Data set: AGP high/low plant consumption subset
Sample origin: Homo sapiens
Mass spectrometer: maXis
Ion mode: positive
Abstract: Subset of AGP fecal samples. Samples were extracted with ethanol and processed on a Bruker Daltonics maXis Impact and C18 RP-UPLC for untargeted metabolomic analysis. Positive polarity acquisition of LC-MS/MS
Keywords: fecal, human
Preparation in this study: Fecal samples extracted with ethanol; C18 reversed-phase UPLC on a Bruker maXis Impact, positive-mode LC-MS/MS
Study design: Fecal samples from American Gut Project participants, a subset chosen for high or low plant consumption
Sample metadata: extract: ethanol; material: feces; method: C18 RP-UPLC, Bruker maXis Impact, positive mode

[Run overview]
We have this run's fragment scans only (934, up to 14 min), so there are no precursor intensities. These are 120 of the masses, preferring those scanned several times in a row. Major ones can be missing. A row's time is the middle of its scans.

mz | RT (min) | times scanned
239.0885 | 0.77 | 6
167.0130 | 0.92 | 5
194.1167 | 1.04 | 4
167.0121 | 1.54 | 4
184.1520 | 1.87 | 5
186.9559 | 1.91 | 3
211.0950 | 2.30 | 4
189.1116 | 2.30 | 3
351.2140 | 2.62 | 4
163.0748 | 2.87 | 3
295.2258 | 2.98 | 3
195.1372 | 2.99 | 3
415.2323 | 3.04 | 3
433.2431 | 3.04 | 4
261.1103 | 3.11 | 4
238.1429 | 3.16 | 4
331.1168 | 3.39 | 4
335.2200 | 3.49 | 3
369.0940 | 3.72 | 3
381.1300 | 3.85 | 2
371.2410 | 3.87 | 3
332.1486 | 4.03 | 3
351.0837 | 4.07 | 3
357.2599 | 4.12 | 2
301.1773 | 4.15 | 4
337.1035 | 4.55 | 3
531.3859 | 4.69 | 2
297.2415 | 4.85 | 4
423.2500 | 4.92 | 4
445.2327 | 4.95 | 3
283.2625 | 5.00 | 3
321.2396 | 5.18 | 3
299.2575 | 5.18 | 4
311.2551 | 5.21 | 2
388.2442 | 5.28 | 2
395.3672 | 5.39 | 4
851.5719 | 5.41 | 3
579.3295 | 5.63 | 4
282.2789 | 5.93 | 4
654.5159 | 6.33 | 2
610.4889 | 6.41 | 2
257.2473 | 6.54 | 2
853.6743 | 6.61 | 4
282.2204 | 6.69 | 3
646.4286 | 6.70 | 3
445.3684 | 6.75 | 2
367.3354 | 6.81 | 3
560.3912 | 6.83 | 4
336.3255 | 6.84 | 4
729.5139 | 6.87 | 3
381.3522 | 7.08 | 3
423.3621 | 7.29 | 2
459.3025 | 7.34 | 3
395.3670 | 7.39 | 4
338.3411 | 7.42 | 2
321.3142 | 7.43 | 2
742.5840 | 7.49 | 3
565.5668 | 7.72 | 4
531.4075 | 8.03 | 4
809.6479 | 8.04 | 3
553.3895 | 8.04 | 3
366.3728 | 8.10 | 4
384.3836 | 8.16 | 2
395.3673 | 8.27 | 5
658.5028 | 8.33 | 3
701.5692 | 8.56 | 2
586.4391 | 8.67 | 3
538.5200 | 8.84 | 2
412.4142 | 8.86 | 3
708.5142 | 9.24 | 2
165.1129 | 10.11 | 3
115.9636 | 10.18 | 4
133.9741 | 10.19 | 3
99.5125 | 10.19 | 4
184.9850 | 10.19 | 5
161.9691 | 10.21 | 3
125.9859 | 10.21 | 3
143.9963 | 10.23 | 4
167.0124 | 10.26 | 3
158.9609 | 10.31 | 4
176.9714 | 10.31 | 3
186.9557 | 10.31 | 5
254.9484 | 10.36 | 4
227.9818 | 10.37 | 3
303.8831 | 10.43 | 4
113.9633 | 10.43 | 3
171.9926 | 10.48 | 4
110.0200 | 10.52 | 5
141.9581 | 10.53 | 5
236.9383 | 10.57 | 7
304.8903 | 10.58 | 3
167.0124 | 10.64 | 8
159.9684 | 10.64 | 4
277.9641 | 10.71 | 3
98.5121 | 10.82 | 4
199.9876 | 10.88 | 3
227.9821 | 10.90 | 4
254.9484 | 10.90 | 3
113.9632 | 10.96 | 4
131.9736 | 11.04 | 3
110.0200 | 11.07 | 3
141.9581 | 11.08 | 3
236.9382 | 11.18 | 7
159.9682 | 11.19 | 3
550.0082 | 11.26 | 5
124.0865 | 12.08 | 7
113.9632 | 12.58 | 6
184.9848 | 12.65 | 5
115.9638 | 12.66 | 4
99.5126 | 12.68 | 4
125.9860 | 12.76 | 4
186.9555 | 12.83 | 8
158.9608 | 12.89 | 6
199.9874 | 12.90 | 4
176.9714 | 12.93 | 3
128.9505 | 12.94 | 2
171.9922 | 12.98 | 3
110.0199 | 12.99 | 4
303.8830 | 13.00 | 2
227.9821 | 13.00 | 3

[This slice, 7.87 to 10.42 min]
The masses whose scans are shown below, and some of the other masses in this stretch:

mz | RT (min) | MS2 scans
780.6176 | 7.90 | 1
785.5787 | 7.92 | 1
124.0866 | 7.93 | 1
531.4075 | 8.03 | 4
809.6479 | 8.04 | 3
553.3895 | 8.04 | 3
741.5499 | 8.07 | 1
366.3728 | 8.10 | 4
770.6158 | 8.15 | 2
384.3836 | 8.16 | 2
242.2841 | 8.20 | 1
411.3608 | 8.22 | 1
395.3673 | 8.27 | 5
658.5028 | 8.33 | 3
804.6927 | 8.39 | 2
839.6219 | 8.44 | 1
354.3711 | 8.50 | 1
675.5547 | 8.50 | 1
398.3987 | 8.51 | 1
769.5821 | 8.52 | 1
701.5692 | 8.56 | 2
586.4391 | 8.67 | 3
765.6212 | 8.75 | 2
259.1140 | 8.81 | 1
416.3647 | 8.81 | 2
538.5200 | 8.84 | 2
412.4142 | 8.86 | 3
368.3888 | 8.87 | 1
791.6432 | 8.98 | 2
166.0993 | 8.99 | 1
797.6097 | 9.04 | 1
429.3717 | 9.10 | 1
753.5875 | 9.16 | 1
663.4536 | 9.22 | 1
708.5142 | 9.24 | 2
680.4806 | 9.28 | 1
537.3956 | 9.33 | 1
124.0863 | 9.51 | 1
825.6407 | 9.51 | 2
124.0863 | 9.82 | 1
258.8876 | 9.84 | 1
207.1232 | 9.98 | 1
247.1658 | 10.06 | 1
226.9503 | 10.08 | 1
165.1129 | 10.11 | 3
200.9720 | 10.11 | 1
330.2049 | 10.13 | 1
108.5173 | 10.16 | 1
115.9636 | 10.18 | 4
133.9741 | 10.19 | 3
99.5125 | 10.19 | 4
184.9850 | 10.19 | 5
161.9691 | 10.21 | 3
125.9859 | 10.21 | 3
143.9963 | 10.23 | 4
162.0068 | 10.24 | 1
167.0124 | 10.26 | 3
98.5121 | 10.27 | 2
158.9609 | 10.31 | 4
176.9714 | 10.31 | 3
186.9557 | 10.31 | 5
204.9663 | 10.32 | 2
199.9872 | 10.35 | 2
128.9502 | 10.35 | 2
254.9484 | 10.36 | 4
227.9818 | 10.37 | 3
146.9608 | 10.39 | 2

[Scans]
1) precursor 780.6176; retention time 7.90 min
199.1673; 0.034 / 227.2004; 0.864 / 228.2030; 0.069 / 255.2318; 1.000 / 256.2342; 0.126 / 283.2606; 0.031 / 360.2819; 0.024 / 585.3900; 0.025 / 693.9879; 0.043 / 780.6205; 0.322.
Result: Likely formula C42H82O11 ([M+NH4]+, ion C42H86NO11+). Likely class: Glycerolipids.
Annotated peaks: 780.6205 C42H86NO11+ precursor | 255.2318 C16H31O2+ | 227.2004 C14H27O2+
Structure candidates for C42H82O11 [M+NH4]+, most likely first: CCCCCCCCCCCCCC(=O)OCCOCCOCCOCCOCCOCCOCCOCCOC(=O)CCCCCCCCCCC (in silico): 0.21 | something else: 0.79

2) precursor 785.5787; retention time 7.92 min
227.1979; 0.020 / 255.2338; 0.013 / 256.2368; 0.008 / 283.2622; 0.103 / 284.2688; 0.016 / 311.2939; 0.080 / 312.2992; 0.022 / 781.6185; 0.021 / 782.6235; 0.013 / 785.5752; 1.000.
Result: Likely formula C42H82O11 ([M+Na]+, ion C42H82NaO11+). This ion alone may not settle the call.
Annotated peaks: 785.5752 C42H82NaO11+ precursor | 311.2939 C20H39O2+ | 283.2622 C18H35O2+

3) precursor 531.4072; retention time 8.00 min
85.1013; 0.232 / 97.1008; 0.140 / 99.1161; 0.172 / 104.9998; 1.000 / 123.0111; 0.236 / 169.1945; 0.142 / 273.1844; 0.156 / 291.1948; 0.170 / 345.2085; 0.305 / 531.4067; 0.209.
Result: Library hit: CCCCCCCCCCCCOC(=O)CCSCCC(=O)OCCCCCCC(O)CCCCC; C30H58O5S; [M+H]+. The spectrum does not place double bonds or branches.
Annotated peaks: 531.4067 C30H59O5S+ precursor | 345.2085 C18H33O4S+ | 291.1948 C18H27O3+ | 273.1844 C18H25O2+ | 169.1945 C12H25+ | 123.0111 C3H7O3S+ | 104.9998 C3H5O2S+ | 99.1161 C7H15+ | 97.1008 C7H13+ | 85.1013 C6H13+

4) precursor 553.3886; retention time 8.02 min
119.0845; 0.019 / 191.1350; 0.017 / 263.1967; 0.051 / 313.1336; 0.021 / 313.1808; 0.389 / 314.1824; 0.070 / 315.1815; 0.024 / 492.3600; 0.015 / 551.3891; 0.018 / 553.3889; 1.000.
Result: Comes out with scan 3, and together they fit one molecule, C30H58O5S, as [M+H]+ there and [M+Na]+ here. The ion is then C30H58NaO5S+.
Annotated peaks: 553.3889 C30H58NaO5S+ precursor | 263.1967 C15H28NaO2+ | 119.0845 C9H11+
Structure candidates for C30H58O5S [M+Na]+, most likely first: Didodecyl 3,3'-sulphinylbispropionate, CCCCCCCCCCCCOC(=O)CC[S+]([O-])CCC(=O)OCCCCCCCCCCCC: 0.37 | something else: 0.63

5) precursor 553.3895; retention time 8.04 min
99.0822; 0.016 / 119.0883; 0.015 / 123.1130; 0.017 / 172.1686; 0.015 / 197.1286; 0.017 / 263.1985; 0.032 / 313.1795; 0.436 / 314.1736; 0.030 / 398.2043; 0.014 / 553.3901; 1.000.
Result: Appears at about the same time as scan 3, and the two masses fit one molecule, C30H58O5S, as [M+H]+ there and [M+Na]+ here. That would make the ion C30H58NaO5S+.
Annotated peaks: 553.3901 C30H58NaO5S+ precursor | 313.1795 C15H30NaO3S+ | 263.1985 C15H28NaO2+
Structure candidates for C30H58O5S [M+Na]+, most likely first: Didodecyl 3,3'-sulphinylbispropionate, CCCCCCCCCCCCOC(=O)CC[S+]([O-])CCC(=O)OCCCCCCCCCCCC: 0.24 | something else: 0.76

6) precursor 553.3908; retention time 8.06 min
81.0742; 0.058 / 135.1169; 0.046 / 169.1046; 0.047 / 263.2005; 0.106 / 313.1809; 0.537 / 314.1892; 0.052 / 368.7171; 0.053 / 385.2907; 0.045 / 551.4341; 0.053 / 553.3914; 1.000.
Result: Comes out with scan 3, and the two masses fit one molecule, C30H58O5S, as [M+H]+ there and [M+Na]+ here. That would make the ion C30H58NaO5S+.
Annotated peaks: 553.3914 C30H58NaO5S+ precursor | 385.2907 C20H42NaO5+ | 263.2005 C17H27O2+ | 169.1046 C10H17S+ | 135.1169 C10H15+
Structure candidates for C30H58O5S [M+Na]+, most likely first: Didodecyl 3,3'-sulphinylbispropionate, CCCCCCCCCCCCOC(=O)CC[S+]([O-])CCC(=O)OCCCCCCCCCCCC: 0.24 | something else: 0.76

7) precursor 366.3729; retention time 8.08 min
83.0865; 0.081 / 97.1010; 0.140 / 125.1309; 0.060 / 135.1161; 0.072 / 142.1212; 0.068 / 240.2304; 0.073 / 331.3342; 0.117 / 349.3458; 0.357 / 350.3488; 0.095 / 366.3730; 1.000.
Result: Tentatively the lipid FA 24:1 amide (C24H47NO, [M+H]+).
Annotated peaks: 366.3730 C24H48NO+ precursor | 349.3458 C24H45O+ | 331.3342 C24H43+ | 240.2304 C15H30NO+ | 135.1161 C10H15+ | 97.1010 C7H13+

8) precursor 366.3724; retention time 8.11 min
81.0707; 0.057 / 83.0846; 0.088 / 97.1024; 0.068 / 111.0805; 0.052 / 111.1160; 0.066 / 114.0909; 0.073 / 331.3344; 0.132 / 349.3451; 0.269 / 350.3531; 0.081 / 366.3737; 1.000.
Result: Composition C24H48NO+; not identified further. Likely class: Fatty Acyls.
Annotated peaks: 366.3737 C24H48NO+ precursor | 349.3451 C24H45O+ | 331.3344 C24H43+ | 114.0909 C6H12NO+ | 111.1160 C8H15+ | 111.0805 C7H11O+ | 83.0846 C6H11+ | 81.0707 C6H9+

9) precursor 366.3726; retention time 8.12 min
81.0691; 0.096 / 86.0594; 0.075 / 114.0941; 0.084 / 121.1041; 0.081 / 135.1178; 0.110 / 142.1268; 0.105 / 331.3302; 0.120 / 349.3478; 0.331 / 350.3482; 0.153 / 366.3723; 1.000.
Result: Ion formula probably C24H48NO+.

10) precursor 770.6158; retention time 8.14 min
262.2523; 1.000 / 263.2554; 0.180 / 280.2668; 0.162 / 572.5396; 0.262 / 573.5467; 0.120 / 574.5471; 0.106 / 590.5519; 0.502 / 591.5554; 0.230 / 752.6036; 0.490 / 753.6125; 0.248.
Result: Lipid HexCer 38:2;O3 (C44H83NO9, [M+H]+); chains and positions are not fixed.
Annotated peaks: 753.6125 C44H83NO8+• | 752.6036 C44H82NO8+ | 590.5519 C38H72NO3+ | 574.5471 C42H70+• | 572.5396 C38H70NO2+ | 262.2523 C18H32N+

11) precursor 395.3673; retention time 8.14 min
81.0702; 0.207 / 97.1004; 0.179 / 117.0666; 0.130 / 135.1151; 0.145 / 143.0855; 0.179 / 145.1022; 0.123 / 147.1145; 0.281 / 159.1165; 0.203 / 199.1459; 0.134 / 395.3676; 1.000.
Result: Ion formula probably C29H47+.

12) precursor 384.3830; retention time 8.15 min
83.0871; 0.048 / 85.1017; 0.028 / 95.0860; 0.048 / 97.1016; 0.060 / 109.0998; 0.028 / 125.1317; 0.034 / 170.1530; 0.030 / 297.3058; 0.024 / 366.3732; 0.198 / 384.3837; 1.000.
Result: Composition C24H50NO2+; not identified further.
Annotated peaks: 384.3837 C24H50NO2+ precursor | 366.3732 C24H48NO+ | 170.1530 C10H20NO+ | 125.1317 C9H17+ | 97.1016 C7H13+ | 95.0860 C7H11+ | 85.1017 C6H13+

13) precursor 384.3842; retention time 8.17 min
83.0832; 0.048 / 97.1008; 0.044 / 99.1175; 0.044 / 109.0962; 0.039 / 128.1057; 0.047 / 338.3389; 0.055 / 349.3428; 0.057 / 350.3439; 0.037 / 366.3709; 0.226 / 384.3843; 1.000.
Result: Composition C24H50NO2+; not identified further.

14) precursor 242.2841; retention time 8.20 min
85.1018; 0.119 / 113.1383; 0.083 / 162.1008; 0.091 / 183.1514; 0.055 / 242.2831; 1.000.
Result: Composition C16H36N+; not identified further.

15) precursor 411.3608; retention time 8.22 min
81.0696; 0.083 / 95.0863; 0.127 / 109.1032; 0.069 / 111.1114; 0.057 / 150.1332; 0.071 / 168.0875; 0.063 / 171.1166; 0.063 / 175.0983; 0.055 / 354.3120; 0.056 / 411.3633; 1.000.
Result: No confident match or formula.

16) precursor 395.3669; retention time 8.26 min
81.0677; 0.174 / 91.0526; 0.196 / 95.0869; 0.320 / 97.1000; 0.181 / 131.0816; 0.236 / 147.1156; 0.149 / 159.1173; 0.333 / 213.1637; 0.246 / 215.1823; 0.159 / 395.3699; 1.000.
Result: Unknown.

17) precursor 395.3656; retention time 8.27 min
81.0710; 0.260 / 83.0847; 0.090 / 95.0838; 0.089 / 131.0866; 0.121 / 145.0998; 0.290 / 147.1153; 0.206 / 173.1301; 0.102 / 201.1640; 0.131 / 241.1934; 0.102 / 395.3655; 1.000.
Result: Composition C29H47+; not identified further. This scan alone may not settle the call.

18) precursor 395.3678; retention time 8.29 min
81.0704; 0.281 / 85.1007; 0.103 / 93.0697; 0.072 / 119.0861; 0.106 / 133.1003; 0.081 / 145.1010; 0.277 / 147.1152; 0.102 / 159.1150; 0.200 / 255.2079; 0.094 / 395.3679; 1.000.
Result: Composition C29H47+; not identified further. This scan alone may not settle the call.
Annotated peaks: 395.3679 C29H47+ precursor | 145.1010 C11H13+ | 133.1003 C10H13+ | 119.0861 C9H11+ | 93.0697 C7H9+ | 85.1007 C6H13+ | 81.0704 C6H9+

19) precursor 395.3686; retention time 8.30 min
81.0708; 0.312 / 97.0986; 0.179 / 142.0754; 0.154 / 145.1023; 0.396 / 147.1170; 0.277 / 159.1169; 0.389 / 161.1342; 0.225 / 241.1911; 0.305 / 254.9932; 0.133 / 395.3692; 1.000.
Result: Unassigned.

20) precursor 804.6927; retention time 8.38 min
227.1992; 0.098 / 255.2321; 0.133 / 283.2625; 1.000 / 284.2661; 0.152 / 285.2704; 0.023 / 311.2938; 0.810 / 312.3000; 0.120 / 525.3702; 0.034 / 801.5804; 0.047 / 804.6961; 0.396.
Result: Likely CCCCCCCCCCCCCCCCCC(=O)OCCOCCOCCOCCOCCOCCOC(=O)CCCCCCCCCCCCCCC or a close isomer (C46H90O9, [M+NH4]+).
Annotated peaks: 804.6961 C46H94NO9+ precursor | 311.2938 C20H39O2+ | 283.2625 C18H35O2+ | 255.2321 C16H31O2+ | 227.1992 C14H27O2+

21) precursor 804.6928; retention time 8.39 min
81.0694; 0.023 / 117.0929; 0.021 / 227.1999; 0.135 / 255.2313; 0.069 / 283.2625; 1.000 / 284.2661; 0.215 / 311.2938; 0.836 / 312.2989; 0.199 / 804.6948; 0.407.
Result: Likely CCCCCCCCCCCCCCCCCC(=O)OCCOCCOCCOCCOCCOCCOC(=O)CCCCCCCCCCCCCCC or a close isomer (C46H90O9, [M+NH4]+).
Annotated peaks: 804.6948 C46H94NO9+ precursor | 311.2938 C20H39O2+ | 283.2625 C18H35O2+ | 255.2313 C16H31O2+ | 227.1999 C14H27O2+

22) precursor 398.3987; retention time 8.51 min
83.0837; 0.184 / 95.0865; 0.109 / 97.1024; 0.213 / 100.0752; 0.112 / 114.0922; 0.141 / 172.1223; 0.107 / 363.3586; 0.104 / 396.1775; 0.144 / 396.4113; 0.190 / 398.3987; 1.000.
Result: Ion formula probably C25H52NO2+.

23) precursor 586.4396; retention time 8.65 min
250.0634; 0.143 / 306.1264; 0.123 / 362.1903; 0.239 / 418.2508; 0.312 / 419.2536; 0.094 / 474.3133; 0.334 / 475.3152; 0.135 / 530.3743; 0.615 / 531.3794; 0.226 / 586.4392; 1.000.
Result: Likely formula C36H60NO3P ([M+H]+, ion C36H61NO3P+).
Annotated peaks: 586.4392 C36H61NO3P+ precursor | 530.3743 C32H53NO3P+ | 474.3133 C28H45NO3P+ | 418.2508 C24H37NO3P+
Structure candidates for C36H60NO3P [M+H]+, most likely first: CCCCN(CCCC)P(=O)(Oc1ccc(C(C)(C)C)cc1C(C)(C)C)Oc1ccc(C(C)(C)C)cc1C(C)(C)C (in silico): 0.11 | CC(C)(C)c1cc(C(C)(C)C)c(OP(N)(=O)Oc2c(C(C)(C)C)cc(C(C)(C)C)cc2C(C)(C)C)c(C(C)(C)C)c1 (in silico): 0.03 | something else: 0.86

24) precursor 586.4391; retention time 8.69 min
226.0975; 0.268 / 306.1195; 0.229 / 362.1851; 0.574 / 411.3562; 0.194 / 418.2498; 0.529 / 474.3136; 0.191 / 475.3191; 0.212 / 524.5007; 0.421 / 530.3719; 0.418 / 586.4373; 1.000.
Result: Ion formula probably C36H61NO3P+. This scan alone may not settle the call.

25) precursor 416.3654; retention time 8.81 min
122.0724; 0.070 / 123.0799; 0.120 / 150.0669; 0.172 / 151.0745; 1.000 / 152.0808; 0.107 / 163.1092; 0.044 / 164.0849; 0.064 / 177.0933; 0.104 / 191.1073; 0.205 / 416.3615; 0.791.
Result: Tentative formulas, best first: C24H51NO2P+, score 0.10.

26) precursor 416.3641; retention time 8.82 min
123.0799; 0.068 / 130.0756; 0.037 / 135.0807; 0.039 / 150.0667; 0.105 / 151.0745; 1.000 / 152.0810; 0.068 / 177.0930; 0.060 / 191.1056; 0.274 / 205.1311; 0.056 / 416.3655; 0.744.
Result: Tentative formulas, best first: C26H46N3O+, score 0.15.

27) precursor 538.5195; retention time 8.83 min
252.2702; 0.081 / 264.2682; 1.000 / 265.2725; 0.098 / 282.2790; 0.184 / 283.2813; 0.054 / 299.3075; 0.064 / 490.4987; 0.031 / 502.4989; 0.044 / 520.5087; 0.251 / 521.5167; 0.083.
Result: Lipid: Cer 18:1;O2/16:0 (C34H67NO3, [M+H]+).
Annotated peaks: 520.5087 C34H66NO2+ | 502.4989 C34H64NO+ | 282.2790 C18H36NO+ | 264.2682 C18H34N+

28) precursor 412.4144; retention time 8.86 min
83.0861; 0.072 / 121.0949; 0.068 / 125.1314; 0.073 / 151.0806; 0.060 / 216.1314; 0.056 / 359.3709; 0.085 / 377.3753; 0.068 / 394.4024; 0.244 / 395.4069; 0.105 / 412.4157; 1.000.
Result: Ion formula probably C26H54NO2+.

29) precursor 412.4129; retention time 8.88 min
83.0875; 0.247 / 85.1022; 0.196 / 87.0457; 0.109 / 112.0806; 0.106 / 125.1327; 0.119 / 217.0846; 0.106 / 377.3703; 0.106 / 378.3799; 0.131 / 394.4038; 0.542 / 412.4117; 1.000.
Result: Ion formula probably C26H54NO2+. This scan alone may not settle the call.

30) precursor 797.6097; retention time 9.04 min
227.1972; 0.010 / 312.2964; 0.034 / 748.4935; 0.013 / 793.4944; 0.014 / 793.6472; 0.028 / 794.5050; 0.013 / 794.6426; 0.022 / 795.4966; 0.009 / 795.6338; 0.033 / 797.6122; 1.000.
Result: Ion formula probably C44H86NaO10+. This ion alone may not settle the call.

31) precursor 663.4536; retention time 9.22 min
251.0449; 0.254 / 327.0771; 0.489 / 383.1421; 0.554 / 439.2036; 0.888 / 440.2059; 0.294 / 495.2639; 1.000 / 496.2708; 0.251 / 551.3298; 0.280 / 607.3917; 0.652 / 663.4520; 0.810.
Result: Putatively Tris(2,4-di-tert-butylphenyl)phosphate (C42H63O4P, [M+H]+): CC(C)(C)c1ccc(OP(=O)(Oc2ccc(C(C)(C)C)cc2C(C)(C)C)Oc2ccc(C(C)(C)C)cc2C(C)(C)C)c(C(C)(C)C)c1.
Annotated peaks: 663.4520 C42H64O4P+ precursor | 607.3917 C38H56O4P+ | 551.3298 C34H48O4P+ | 496.2708 C30H41O4P+• | 495.2639 C30H40O4P+ | 439.2036 C26H32O4P+ | 383.1421 C22H24O4P+ | 327.0771 C18H16O4P+

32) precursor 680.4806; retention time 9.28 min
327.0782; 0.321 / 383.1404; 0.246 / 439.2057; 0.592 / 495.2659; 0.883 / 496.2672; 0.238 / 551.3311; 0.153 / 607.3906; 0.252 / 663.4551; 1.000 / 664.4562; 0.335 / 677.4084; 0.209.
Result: Elutes with scan 31, and the two masses fit one molecule, C42H63O4P, as [M+H]+ there and [M+NH4]+ here. Likely Tris(2,4-di-tert-butylphenyl)phosphate, CC(C)(C)c1ccc(OP(=O)(Oc2ccc(C(C)(C)C)cc2C(C)(C)C)Oc2ccc(C(C)(C)C)cc2C(C)(C)C)c(C(C)(C)C)c1 (C42H63O4P, [M+NH4]+).
Annotated peaks: 663.4551 C42H64O4P+ | 607.3906 C38H56O4P+ | 495.2659 C30H40O4P+ | 383.1404 C22H24O4P+
Structure candidates for C42H63O4P [M+NH4]+, most likely first: Tris(2,4-di-tert-butylphenyl)phosphate, CC(C)(C)c1ccc(OP(=O)(Oc2ccc(C(C)(C)C)cc2C(C)(C)C)Oc2ccc(C(C)(C)C)cc2C(C)(C)C)c(C(C)(C)C)c1: 0.74 | something else: 0.26

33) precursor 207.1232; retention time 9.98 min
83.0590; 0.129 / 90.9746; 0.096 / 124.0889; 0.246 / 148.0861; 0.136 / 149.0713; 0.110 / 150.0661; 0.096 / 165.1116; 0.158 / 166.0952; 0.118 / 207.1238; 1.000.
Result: Composition C10H15N4O+; not identified further.
Annotated peaks: 207.1238 C10H15N4O+ precursor | 150.0661 C7H8N3O+ | 149.0713 C8H9N2O+ | 148.0861 C8H10N3+

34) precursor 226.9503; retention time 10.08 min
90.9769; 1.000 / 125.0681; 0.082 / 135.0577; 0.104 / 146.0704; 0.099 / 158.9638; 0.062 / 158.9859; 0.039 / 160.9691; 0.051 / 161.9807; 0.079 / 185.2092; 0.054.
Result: Reads as salt cluster ion.

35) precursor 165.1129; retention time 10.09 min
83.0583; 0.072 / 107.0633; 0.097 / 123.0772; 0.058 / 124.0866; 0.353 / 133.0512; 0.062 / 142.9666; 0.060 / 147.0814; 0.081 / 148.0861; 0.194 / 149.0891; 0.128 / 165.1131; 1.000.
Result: Composition C8H13N4+; not identified further. This scan alone may not settle the call.

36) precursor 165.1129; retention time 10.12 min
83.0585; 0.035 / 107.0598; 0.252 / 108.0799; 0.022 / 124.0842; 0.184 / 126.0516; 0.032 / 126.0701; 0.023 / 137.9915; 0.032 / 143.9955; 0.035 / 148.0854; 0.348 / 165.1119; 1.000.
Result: Composition C8H13N4+; not identified further. This scan alone may not settle the call.

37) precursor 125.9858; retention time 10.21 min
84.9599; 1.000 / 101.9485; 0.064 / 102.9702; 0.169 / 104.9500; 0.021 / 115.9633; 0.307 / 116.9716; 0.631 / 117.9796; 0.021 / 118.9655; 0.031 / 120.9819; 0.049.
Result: Reads as inorganic or metal-containing ion.

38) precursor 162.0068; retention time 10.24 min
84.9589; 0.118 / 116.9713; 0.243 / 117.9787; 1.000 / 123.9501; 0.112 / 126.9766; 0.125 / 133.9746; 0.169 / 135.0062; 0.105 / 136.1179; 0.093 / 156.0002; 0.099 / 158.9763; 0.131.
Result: Reads as inorganic or metal-containing ion.

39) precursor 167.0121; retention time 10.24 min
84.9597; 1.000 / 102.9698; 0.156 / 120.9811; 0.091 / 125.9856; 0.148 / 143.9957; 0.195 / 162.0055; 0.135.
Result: Reads as inorganic or metal-containing ion.

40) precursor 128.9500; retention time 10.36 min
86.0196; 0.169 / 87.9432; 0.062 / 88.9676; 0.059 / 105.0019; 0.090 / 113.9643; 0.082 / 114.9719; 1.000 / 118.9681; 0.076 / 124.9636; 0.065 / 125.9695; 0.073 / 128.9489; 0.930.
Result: Ion formula probably C2H3Cl2O2+. This scan alone may not settle the call. Much of the strong signal is not assigned to this ion.

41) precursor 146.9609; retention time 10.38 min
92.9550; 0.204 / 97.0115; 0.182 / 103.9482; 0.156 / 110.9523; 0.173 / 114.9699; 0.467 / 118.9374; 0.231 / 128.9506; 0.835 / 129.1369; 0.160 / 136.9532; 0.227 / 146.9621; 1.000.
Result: Reads as inorganic or metal-containing ion.

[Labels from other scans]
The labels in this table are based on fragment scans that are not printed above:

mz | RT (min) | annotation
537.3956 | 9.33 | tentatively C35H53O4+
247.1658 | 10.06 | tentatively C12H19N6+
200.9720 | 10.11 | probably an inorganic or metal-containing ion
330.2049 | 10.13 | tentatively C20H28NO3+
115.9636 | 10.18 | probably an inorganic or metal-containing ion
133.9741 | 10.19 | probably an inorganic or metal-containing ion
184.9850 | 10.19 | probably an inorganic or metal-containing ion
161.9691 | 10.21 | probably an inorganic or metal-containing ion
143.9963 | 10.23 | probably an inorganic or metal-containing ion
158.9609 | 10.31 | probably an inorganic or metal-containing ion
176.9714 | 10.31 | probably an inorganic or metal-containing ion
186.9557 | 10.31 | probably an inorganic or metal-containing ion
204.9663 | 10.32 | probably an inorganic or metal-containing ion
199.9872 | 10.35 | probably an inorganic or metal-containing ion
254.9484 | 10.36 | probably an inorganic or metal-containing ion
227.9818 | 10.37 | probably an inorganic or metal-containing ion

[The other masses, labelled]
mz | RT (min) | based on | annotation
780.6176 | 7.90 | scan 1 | probably C42H82O11 [M+NH4]+
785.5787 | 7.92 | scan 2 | probably C42H82O11 [M+Na]+
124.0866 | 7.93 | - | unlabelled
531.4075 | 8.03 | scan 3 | putatively CCCCCCCCCCCCOC(=O)CCSCCC(=O)OCCCCCCC(O)CCCCC or an isomer, C30H58O5S [M+H]+, usually a lab contaminant
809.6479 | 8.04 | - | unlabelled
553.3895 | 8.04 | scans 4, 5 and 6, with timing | probably [M+Na]+ of the molecule that gives 531.4075 (putatively CCCCCCCCCCCCOC(=O)CCSCCC(=O)OCCCCCCC(O)CCCCC or an isomer), usually a lab contaminant
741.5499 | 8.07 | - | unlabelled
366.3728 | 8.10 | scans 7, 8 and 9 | tentatively FA 24:1 amide, C24H47NO [M+H]+, usually a lab contaminant
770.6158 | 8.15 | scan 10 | HexCer 38:2;O3, C44H83NO9 [M+H]+
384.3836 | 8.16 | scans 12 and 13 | C24H50NO2+
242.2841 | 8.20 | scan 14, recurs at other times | probably C16H36N+ (perhaps background, or a peak's tail)
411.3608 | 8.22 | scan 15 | unlabelled
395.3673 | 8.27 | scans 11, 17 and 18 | tentatively C29H47+
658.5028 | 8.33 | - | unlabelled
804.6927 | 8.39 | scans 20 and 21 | likely CCCCCCCCCCCCCCCCCC(=O)OCCOCCOCCOCCOCCOCCOC(=O)CCCCCCCCCCCCCCC or an isomer, C46H90O9 [M+NH4]+, usually a lab contaminant
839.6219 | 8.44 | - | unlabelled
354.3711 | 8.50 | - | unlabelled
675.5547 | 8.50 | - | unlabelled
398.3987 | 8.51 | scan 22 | tentatively C25H52NO2+
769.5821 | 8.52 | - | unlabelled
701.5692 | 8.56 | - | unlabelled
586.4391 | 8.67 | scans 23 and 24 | probably C36H60NO3P [M+H]+
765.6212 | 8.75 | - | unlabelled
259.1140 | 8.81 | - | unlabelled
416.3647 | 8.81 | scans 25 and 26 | unlabelled
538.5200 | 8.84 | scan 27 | Cer 18:1;O2/16:0, C34H67NO3 [M+H]+
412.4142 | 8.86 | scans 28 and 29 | tentatively C26H54NO2+
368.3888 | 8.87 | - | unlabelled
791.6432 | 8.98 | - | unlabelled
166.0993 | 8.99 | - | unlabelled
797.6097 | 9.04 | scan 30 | tentatively C44H86NaO10+
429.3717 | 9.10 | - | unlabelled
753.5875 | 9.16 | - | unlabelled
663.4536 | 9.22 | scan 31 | putatively Tris(2,4-di-tert-butylphenyl)phosphate, C42H63O4P [M+H]+, usually a lab contaminant
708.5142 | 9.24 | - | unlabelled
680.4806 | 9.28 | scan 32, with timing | probably [M+NH4]+ of the molecule that gives 663.4536 (putatively Tris(2,4-di-tert-butylphenyl)phosphate), usually a lab contaminant
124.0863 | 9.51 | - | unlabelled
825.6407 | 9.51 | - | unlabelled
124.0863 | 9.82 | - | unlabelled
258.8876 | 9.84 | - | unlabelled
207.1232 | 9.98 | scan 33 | C10H15N4O+
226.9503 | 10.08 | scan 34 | probably a salt cluster ion
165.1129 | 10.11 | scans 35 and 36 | probably C8H13N4+
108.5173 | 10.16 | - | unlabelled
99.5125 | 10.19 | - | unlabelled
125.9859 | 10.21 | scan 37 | probably an inorganic or metal-containing ion
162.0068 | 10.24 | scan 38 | probably an inorganic or metal-containing ion
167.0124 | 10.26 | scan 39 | probably an inorganic or metal-containing ion
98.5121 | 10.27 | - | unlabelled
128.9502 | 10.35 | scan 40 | tentatively C2H3Cl2O2+ (the spectrum may be mixed)
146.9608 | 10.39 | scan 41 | probably an inorganic or metal-containing ion

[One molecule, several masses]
- At 8.03 min, 2 masses probably come from one molecule, putatively CCCCCCCCCCCCOC(=O)CCSCCC(=O)OCCCCCCC(O)CCCCC or an isomer (C30H58O5S), usually a lab contaminant: 531.4075 [M+H]+ and 553.3895 [M+Na]+.
- At 9.22 min, 2 masses probably come from one molecule, putatively Tris(2,4-di-tert-butylphenyl)phosphate (C42H63O4P), usually a lab contaminant: 663.4536 [M+H]+ and 680.4806 [M+NH4]+.